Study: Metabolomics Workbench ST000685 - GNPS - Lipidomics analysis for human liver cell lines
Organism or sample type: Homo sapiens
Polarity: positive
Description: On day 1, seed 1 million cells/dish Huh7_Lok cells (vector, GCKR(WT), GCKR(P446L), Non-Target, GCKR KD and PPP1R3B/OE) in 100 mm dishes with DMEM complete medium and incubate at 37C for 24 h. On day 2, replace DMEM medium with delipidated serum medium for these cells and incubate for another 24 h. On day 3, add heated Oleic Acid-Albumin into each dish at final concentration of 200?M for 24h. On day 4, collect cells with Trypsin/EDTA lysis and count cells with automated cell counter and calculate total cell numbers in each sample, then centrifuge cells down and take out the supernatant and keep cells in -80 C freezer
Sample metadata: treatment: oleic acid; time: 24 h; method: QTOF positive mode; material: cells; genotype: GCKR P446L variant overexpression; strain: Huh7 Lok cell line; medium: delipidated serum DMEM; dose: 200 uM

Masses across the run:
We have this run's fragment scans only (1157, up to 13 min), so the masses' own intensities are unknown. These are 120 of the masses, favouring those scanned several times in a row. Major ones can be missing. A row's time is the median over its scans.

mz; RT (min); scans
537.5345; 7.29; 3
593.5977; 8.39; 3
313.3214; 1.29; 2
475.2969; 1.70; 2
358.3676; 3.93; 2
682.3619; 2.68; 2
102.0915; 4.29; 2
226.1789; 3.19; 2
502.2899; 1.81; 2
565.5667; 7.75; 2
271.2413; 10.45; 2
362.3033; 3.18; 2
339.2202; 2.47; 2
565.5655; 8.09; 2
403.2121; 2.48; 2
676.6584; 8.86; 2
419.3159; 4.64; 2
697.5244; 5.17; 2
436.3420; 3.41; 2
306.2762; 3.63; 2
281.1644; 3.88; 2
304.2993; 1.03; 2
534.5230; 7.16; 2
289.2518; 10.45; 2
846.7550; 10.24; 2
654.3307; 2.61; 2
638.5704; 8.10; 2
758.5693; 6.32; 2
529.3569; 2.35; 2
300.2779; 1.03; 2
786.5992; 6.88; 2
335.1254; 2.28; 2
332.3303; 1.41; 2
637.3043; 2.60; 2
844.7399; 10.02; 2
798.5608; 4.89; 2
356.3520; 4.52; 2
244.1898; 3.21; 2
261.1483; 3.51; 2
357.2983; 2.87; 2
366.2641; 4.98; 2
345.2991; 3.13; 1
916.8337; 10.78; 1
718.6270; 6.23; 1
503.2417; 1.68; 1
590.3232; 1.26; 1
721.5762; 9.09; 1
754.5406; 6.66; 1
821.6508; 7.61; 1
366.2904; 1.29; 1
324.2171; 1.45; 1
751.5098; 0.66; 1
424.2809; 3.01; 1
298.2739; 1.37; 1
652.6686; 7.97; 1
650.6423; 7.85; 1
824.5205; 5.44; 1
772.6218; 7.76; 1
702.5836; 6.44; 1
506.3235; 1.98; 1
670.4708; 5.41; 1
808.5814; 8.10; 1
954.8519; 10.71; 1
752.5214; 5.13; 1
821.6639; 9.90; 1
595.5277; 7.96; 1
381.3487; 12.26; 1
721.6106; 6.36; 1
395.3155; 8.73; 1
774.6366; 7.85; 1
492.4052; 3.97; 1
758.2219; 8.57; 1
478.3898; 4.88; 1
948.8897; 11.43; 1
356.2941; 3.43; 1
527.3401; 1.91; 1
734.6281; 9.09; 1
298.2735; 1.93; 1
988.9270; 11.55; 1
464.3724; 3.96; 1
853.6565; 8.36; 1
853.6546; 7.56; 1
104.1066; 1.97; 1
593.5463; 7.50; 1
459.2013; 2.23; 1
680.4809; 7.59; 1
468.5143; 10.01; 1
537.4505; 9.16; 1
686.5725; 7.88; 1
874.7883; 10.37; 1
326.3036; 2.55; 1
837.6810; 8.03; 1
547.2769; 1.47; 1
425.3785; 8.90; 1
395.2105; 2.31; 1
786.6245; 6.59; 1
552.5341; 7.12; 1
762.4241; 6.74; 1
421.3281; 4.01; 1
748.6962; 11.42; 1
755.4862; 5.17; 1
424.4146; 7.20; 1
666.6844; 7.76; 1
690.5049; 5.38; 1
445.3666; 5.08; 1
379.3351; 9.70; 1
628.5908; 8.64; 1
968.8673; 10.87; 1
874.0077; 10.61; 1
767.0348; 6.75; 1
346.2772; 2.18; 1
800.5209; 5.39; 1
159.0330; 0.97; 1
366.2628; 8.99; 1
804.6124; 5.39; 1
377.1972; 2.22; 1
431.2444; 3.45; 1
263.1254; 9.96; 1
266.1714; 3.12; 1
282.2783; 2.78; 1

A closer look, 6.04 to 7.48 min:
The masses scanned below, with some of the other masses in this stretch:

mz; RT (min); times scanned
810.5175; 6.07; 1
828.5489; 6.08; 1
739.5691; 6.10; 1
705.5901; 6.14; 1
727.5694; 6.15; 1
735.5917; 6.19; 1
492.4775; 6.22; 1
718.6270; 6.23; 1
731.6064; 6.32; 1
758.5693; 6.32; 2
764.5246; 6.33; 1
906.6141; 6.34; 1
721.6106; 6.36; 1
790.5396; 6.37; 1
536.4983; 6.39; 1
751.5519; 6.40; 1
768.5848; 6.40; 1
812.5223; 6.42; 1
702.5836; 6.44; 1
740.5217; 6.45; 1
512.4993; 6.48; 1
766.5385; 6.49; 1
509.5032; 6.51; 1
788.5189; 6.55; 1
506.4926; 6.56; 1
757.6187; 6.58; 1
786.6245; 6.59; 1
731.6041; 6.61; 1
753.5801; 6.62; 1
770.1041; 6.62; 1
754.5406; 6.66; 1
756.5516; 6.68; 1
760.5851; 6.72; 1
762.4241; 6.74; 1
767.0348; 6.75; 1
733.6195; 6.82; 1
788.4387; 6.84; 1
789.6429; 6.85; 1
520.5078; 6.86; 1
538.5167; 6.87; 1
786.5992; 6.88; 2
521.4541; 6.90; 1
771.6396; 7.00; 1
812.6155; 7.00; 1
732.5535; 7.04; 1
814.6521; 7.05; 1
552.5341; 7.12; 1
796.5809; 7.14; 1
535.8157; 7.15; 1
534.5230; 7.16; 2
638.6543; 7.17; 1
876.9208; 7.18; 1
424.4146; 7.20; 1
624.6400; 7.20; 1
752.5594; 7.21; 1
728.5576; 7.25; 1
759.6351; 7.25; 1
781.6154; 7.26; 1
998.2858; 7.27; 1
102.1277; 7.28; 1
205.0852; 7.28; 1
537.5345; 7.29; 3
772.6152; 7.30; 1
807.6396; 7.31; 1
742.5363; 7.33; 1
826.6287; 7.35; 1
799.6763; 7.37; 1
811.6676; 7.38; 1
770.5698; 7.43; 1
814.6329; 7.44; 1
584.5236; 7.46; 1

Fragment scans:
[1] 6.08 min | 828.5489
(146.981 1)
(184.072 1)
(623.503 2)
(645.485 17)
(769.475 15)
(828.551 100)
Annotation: Ion C46H80NNaO8P+, likely [M+Na]+ of C46H80NO8P; structure open.
Annotated peaks: 146.981: C2H5NaO4P+ | 769.475: C43H71NaO8P+ | 828.551: C46H80NNaO8P+ (precursor)

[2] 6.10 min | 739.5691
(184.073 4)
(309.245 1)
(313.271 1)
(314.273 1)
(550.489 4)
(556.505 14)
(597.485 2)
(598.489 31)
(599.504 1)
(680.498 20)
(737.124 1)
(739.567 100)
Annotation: Ion C40H81N2NaO6P+, likely [M+Na]+ of C40H81N2O6P; structure open.
Annotated peaks: 680.498: C37H72NNaO6P+ | 739.567: C40H81N2NaO6P+ (precursor)

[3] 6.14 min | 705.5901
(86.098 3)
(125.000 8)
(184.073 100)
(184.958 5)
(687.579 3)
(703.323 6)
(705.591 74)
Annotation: Lipid: SM 34:0;O2 (C39H81N2O6P, [M+H]+).
Annotated peaks: 125.000: C2H6O4P+ | 184.073: C5H15NO4P+ | 705.591: C39H82N2O6P+ (precursor)

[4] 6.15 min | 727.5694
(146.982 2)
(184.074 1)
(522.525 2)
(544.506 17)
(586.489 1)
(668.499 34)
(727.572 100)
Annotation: Appears at about the same time as scan 3, and the two masses fit one molecule, C39H81N2O6P, as [M+H]+ there and [M+Na]+ here. The ion is then C39H81N2NaO6P+.
Annotated peaks: 146.982: C2H5NaO4P+ | 522.525: C34H68NO2+ | 668.499: C36H72NNaO6P+ | 727.572: C39H81N2NaO6P+ (precursor)

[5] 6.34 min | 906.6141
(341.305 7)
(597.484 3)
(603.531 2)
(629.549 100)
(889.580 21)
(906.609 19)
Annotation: Ion C47H89NO13P+, likely [M+NH4]+ of C47H85O13P; structure open.
Annotated peaks: 341.305: C21H41O3+ | 629.549: C41H73O4+ | 889.580: C47H86O13P+ | 906.609: C47H89NO13P+ (precursor)

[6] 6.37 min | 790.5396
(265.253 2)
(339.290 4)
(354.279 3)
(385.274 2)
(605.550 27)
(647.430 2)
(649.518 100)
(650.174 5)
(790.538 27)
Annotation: Level 3: PE 40:7 | C45H76NO8P | [M+H]+.
Annotated peaks: 605.550: C39H73O4+ | 649.518: C43H69O4+ | 790.538: C45H77NO8P+ (precursor)

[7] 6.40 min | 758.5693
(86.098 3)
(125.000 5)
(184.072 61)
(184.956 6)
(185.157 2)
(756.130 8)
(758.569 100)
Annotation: Lipid: PC 34:2 (C42H80NO8P, [M+H]+). Sum composition; the individual chains are not resolved.
Annotated peaks: 125.000: C2H6O4P+ | 184.072: C5H15NO4P+ | 758.569: C42H81NO8P+ (precursor)

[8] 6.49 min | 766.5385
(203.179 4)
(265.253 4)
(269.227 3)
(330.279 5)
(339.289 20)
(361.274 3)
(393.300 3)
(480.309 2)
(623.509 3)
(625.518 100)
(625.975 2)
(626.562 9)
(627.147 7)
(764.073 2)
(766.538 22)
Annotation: phosphatidylethanolamine; PE 38:5; C43H76NO8P; [M+H]+.
Annotated peaks: 203.179: C15H23+ | 330.279: C22H36NO+ | 339.289: C21H39O3+ | 625.518: C41H69O4+ | 766.538: C43H77NO8P+ (precursor)

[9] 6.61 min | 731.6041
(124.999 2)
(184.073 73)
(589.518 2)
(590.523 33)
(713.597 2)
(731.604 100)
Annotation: SM 36:1;O2, C41H83N2O6P, [M+H]+; sphingomyelin by its class-specific fragments.
Annotated peaks: 184.073: C5H15NO4P+ | 590.523: C34H73NO4P+ | 731.604: C41H84N2O6P+ (precursor)

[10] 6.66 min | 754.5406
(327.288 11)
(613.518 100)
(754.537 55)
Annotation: Composition C42H77NO8P+; not identified further. Likely class: Glycerophospholipids.
Annotated peaks: 327.288: C20H39O3+ | 613.518: C40H69O4+ | 754.537: C42H77NO8P+ (precursor)

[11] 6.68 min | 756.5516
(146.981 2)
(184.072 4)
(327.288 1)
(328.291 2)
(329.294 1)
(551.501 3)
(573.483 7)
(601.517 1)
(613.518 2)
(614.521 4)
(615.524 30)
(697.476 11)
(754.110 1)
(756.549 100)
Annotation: Ion C42H79NO8P+, likely [M+H]+ of C42H78NO8P; structure open. Likely class: Glycerophospholipids.
Annotated peaks: 184.072: C5H15NO4P+ | 327.288: C20H39O3+ | 551.501: C35H67O4+ | 573.483: C37H65O4+ | 613.518: C40H69O4+ | 614.521: C36H73NO4P+ | 697.476: C39H70O8P+ | 756.549: C42H79NO8P+ (precursor)

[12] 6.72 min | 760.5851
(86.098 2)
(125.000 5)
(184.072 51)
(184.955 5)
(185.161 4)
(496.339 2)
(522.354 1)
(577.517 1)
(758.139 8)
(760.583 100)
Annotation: [M+H]+ of PC 34:1, C42H82NO8P (rule-based lipid annotation).
Annotated peaks: 86.098: C5H12N+ | 125.000: C2H6O4P+ | 184.072: C5H15NO4P+ | 496.339: C24H51NO7P+ | 760.583: C42H83NO8P+ (precursor)

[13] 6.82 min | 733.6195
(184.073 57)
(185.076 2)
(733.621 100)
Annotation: [M+H]+ of SM 36:0;O2, C41H85N2O6P.
Annotated peaks: 184.073: C5H15NO4P+ | 733.621: C41H86N2O6P+ (precursor)

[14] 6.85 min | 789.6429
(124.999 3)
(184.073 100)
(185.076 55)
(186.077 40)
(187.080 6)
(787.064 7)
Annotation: Best ion formula, uncertain: C44H90N2O7P+. This scan alone may not settle the call.
Annotated peaks: 184.073: C5H15NO4P+

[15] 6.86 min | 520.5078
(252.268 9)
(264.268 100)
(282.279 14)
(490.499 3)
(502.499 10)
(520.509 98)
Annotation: Composition C34H66NO2+; not identified further.
Annotated peaks: 252.268: C17H34N+ | 264.268: C18H34N+ | 282.279: C18H36NO+ | 502.499: C34H64NO+ | 520.509: C34H66NO2+ (precursor)

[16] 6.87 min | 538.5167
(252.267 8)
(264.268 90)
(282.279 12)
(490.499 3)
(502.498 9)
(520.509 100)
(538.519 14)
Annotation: Fragments are those of a ceramide. Mass fits Cer 18:1;O2/16:0, C34H67NO3, as [M+H]+.
Annotated peaks: 252.267: C17H34N+ | 264.268: C18H34N+ | 282.279: C18H36NO+ | 502.498: C34H64NO+ | 520.509: C34H66NO2+ | 538.519: C34H68NO3+ (precursor)

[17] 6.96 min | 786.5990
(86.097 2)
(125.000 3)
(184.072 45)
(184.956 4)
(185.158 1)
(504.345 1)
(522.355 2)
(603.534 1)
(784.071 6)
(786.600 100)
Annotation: phosphatidylcholine; PC 36:2; C44H84NO8P; [M+H]+.
Annotated peaks: 125.000: C2H6O4P+ | 184.072: C5H15NO4P+ | 522.355: C26H53NO7P+ | 786.600: C44H85NO8P+ (precursor)

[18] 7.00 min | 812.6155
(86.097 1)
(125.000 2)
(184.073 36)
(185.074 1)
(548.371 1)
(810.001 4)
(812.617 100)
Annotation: Lipid: PC 38:3 (C46H86NO8P, [M+H]+).
Annotated peaks: 125.000: C2H6O4P+ | 184.073: C5H15NO4P+ | 548.371: C28H55NO7P+ | 812.617: C46H87NO8P+ (precursor)

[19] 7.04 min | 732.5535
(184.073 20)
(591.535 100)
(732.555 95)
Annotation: Composition C40H79NO8P+; not identified further.
Annotated peaks: 184.073: C5H15NO4P+ | 591.535: C38H71O4+ | 732.555: C40H79NO8P+ (precursor)

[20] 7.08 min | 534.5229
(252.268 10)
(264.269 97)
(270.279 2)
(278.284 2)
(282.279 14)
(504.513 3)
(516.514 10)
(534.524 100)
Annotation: Composition C35H68NO2+; not identified further.
Annotated peaks: 252.268: C17H34N+ | 264.269: C18H34N+ | 282.279: C18H36NO+ | 516.514: C35H66NO+ | 534.524: C35H68NO2+ (precursor)

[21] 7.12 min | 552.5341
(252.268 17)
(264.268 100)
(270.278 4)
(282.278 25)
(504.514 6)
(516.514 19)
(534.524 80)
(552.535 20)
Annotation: ceramide; Cer 18:1;O2/17:0; C35H69NO3; [M+H]+.
Annotated peaks: 252.268: C17H34N+ | 264.268: C18H34N+ | 282.278: C18H36NO+ | 504.514: C34H66NO+ | 516.514: C35H66NO+ | 534.524: C35H68NO2+ | 552.535: C35H70NO3+ (precursor)

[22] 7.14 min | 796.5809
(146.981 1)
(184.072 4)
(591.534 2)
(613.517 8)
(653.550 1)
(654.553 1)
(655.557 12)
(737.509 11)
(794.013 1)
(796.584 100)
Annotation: Mass differences fit C3H9N to 737.509, C2H8NO4P to 655.557. No formula scored well. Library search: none.

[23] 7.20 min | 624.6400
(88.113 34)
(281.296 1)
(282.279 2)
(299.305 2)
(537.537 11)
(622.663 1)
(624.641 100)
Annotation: By mass alone: 88.113 C5H14N+. Formula candidates: C44H82N+ 0.21. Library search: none.

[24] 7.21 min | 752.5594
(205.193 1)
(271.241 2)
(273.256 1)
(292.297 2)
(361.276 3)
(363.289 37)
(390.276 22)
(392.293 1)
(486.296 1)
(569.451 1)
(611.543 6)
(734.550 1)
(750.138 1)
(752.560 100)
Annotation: Ion C43H79NO7P+, likely [M+H]+ of C43H78NO7P; structure open.
Annotated peaks: 271.241: C20H31+ | 292.297: C20H38N+ | 363.289: C23H39O3+ | 611.543: C41H71O3+ | 752.560: C43H79NO7P+ (precursor)

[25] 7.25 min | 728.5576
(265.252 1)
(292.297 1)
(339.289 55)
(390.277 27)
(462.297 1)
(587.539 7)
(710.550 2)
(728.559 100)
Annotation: A weak lead: PE O-36:3, C41H78NO7P, [M+H]+.
Annotated peaks: 339.289: C21H39O3+ | 587.539: C39H71O3+ | 728.559: C41H79NO7P+ (precursor)

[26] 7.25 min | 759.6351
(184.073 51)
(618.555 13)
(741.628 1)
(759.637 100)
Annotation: SM 38:1;O2, C43H87N2O6P, [M+H]+; sphingomyelin by its class-specific fragments.
Annotated peaks: 184.073: C5H15NO4P+ | 618.555: C36H77NO4P+ | 759.637: C43H88N2O6P+ (precursor)

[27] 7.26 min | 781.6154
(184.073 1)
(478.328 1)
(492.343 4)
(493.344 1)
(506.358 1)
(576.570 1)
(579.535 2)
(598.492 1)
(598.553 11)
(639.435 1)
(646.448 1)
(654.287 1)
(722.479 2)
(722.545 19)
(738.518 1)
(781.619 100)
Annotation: Appears at about the same time as scan 26, and the two masses fit one molecule, C43H87N2O6P, as [M+H]+ there and [M+Na]+ here. The ion is then C43H87N2NaO6P+.
Annotated peaks: 722.545: C40H78NNaO6P+ | 781.619: C43H87N2NaO6P+ (precursor)

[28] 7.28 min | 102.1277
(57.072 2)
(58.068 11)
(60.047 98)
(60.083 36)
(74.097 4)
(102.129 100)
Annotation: Best ion formula, uncertain: C6H16N+.

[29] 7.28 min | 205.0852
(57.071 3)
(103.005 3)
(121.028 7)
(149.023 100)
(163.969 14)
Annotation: Likely Monobutyl phthalate, CCCCOC(=O)c1ccccc1C(=O)O or a close isomer (C12H14O4, [M+H-H2O]+). Likely class: Benzene and substituted derivatives.
Possible structures for C12H14O4 [M+H-H2O]+ (probability): Monobutyl phthalate, CCCCOC(=O)c1ccccc1C(=O)O: 39% | other: 61%
Annotated peaks: 121.028: C7H5O2+ | 149.023: C8H5O3+

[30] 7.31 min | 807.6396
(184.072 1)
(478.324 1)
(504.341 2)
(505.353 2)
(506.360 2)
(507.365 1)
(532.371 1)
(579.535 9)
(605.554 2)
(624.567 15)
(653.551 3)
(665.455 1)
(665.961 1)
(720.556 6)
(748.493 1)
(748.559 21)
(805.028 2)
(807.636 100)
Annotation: Likely the lipid SM 40:2;O2 (C45H89N2O6P, [M+Na]+).
Annotated peaks: 748.559: C42H80NNaO6P+ | 807.636: C45H89N2NaO6P+ (precursor)

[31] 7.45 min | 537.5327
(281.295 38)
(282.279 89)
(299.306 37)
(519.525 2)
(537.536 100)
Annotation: Ion C34H69N2O2+, likely [M+H]+ of C34H68N2O2; structure open.
Possible structures for C34H68N2O2 [M+H]+ (probability): N-[2-(hexadecanoylamino)ethyl]hexadecanamide, CCCCCCCCCCCCCCCC(=O)NCCNC(=O)CCCCCCCCCCCCCCC: 62% | 2-hexyl-N-[2-(2-hexyldecanoylamino)ethyl]decanamide, CCCCCCCCC(CCCCCC)C(=O)NCCNC(=O)C(CCCCCC)CCCCCCCC: 4% | other: 34%
Annotated peaks: 281.295: C18H37N2+ | 282.279: C18H36NO+ | 299.306: C18H39N2O+ | 537.536: C34H69N2O2+ (precursor)

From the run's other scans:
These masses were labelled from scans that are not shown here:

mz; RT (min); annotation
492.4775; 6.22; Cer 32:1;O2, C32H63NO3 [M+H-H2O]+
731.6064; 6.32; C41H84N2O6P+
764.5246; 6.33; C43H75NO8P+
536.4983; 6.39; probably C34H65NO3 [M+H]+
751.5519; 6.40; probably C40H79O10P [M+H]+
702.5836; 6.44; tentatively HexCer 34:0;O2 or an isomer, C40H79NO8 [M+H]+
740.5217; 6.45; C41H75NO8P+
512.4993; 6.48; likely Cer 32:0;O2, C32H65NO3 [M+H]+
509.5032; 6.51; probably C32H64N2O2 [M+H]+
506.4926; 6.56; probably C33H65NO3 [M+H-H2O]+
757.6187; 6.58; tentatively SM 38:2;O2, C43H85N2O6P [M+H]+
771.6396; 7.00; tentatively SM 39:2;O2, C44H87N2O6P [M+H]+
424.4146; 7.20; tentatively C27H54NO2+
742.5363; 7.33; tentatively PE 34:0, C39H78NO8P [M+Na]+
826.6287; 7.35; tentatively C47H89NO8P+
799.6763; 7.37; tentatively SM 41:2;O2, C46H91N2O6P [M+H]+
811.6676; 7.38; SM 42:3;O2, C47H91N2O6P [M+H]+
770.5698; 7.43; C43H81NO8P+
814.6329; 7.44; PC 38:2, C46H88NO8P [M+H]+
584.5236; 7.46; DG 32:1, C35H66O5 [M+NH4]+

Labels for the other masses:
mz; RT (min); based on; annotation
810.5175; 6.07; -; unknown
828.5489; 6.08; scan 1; probably C46H80NO8P [M+Na]+
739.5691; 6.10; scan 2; probably C40H81N2O6P [M+Na]+
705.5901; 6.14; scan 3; SM 34:0;O2, C39H81N2O6P [M+H]+
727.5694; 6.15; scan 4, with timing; probably [M+Na]+ of the molecule that gives 705.5901 (SM 34:0;O2)
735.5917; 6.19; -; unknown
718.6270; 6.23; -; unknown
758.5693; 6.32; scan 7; PC 34:2, C42H80NO8P [M+H]+
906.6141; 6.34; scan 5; probably C47H85O13P [M+NH4]+
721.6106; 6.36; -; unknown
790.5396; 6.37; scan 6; PE 40:7, C45H76NO8P [M+H]+
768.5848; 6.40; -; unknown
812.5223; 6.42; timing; probably [M+Na]+ of the molecule that gives 790.5396 (PE 40:7)
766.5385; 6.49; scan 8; PE 38:5, C43H76NO8P [M+H]+
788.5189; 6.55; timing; probably [M+Na]+ of the molecule that gives 766.5385 (PE 38:5)
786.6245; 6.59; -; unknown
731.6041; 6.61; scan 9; SM 36:1;O2, C41H83N2O6P [M+H]+
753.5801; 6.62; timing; probably [M+Na]+ of the molecule that gives 731.6041 (SM 36:1;O2)
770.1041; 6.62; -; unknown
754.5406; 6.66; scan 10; C42H77NO8P+
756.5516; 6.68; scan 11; probably C42H78NO8P [M+H]+
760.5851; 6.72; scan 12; PC 34:1, C42H82NO8P [M+H]+
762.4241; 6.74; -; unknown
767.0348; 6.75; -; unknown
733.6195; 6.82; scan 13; SM 36:0;O2, C41H85N2O6P [M+H]+
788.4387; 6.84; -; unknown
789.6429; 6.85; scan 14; tentatively C44H90N2O7P+
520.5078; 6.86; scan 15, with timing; probably [M+H-H2O]+ of the molecule that gives 538.5167 (Cer 18:1;O2/16:0)
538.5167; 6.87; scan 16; Cer 18:1;O2/16:0, C34H67NO3 [M+H]+
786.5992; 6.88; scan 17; PC 36:2, C44H84NO8P [M+H]+
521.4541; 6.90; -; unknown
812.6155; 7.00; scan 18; PC 38:3, C46H86NO8P [M+H]+
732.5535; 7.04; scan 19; C40H79NO8P+
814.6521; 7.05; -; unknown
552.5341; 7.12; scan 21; Cer 18:1;O2/17:0, C35H69NO3 [M+H]+
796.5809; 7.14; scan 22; unknown
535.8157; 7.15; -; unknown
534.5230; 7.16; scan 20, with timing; probably [M+H-H2O]+ of the molecule that gives 552.5341 (Cer 18:1;O2/17:0)
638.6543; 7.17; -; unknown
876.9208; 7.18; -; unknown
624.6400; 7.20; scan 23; unknown
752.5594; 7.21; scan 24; probably C43H78NO7P [M+H]+
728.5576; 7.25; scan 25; tentatively PE O-36:3, C41H78NO7P [M+H]+
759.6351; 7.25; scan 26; SM 38:1;O2, C43H87N2O6P [M+H]+
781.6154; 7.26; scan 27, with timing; probably [M+Na]+ of the molecule that gives 759.6351 (SM 38:1;O2)
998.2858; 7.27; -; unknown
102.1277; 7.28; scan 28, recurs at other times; tentatively C6H16N+ (perhaps background, or a peak's tail)
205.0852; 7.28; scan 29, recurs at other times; likely Monobutyl phthalate or an isomer, C12H14O4 [M+H-H2O]+, usually a lab contaminant (perhaps background, or a peak's tail)
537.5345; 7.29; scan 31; probably C34H68N2O2 [M+H]+
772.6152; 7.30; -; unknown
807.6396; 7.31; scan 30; likely SM 40:2;O2, C45H89N2O6P [M+Na]+

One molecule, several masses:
- At 6.14 min, 2 masses probably come from one molecule, SM 34:0;O2 (C39H81N2O6P): 705.5901 [M+H]+ and 727.5694 [M+Na]+.
- At 6.37 min, 2 masses probably come from one molecule, PE 40:7 (C45H76NO8P): 790.5396 [M+H]+ and 812.5223 [M+Na]+.
- At 6.49 min, 2 masses probably come from one molecule, PE 38:5 (C43H76NO8P): 766.5385 [M+H]+ and 788.5189 [M+Na]+.
- At 6.61 min, 2 masses probably come from one molecule, SM 36:1;O2 (C41H83N2O6P): 731.6041 [M+H]+ and 753.5801 [M+Na]+.
- At 6.87 min, 2 masses probably come from one molecule, Cer 18:1;O2/16:0 (C34H67NO3): 538.5167 [M+H]+ and 520.5078 [M+H-H2O]+.
- At 7.12 min, 2 masses probably come from one molecule, Cer 18:1;O2/17:0 (C35H69NO3): 552.5341 [M+H]+ and 534.5230 [M+H-H2O]+.
- At 7.25 min, 2 masses probably come from one molecule, SM 38:1;O2 (C43H87N2O6P): 759.6351 [M+H]+ and 781.6154 [M+Na]+.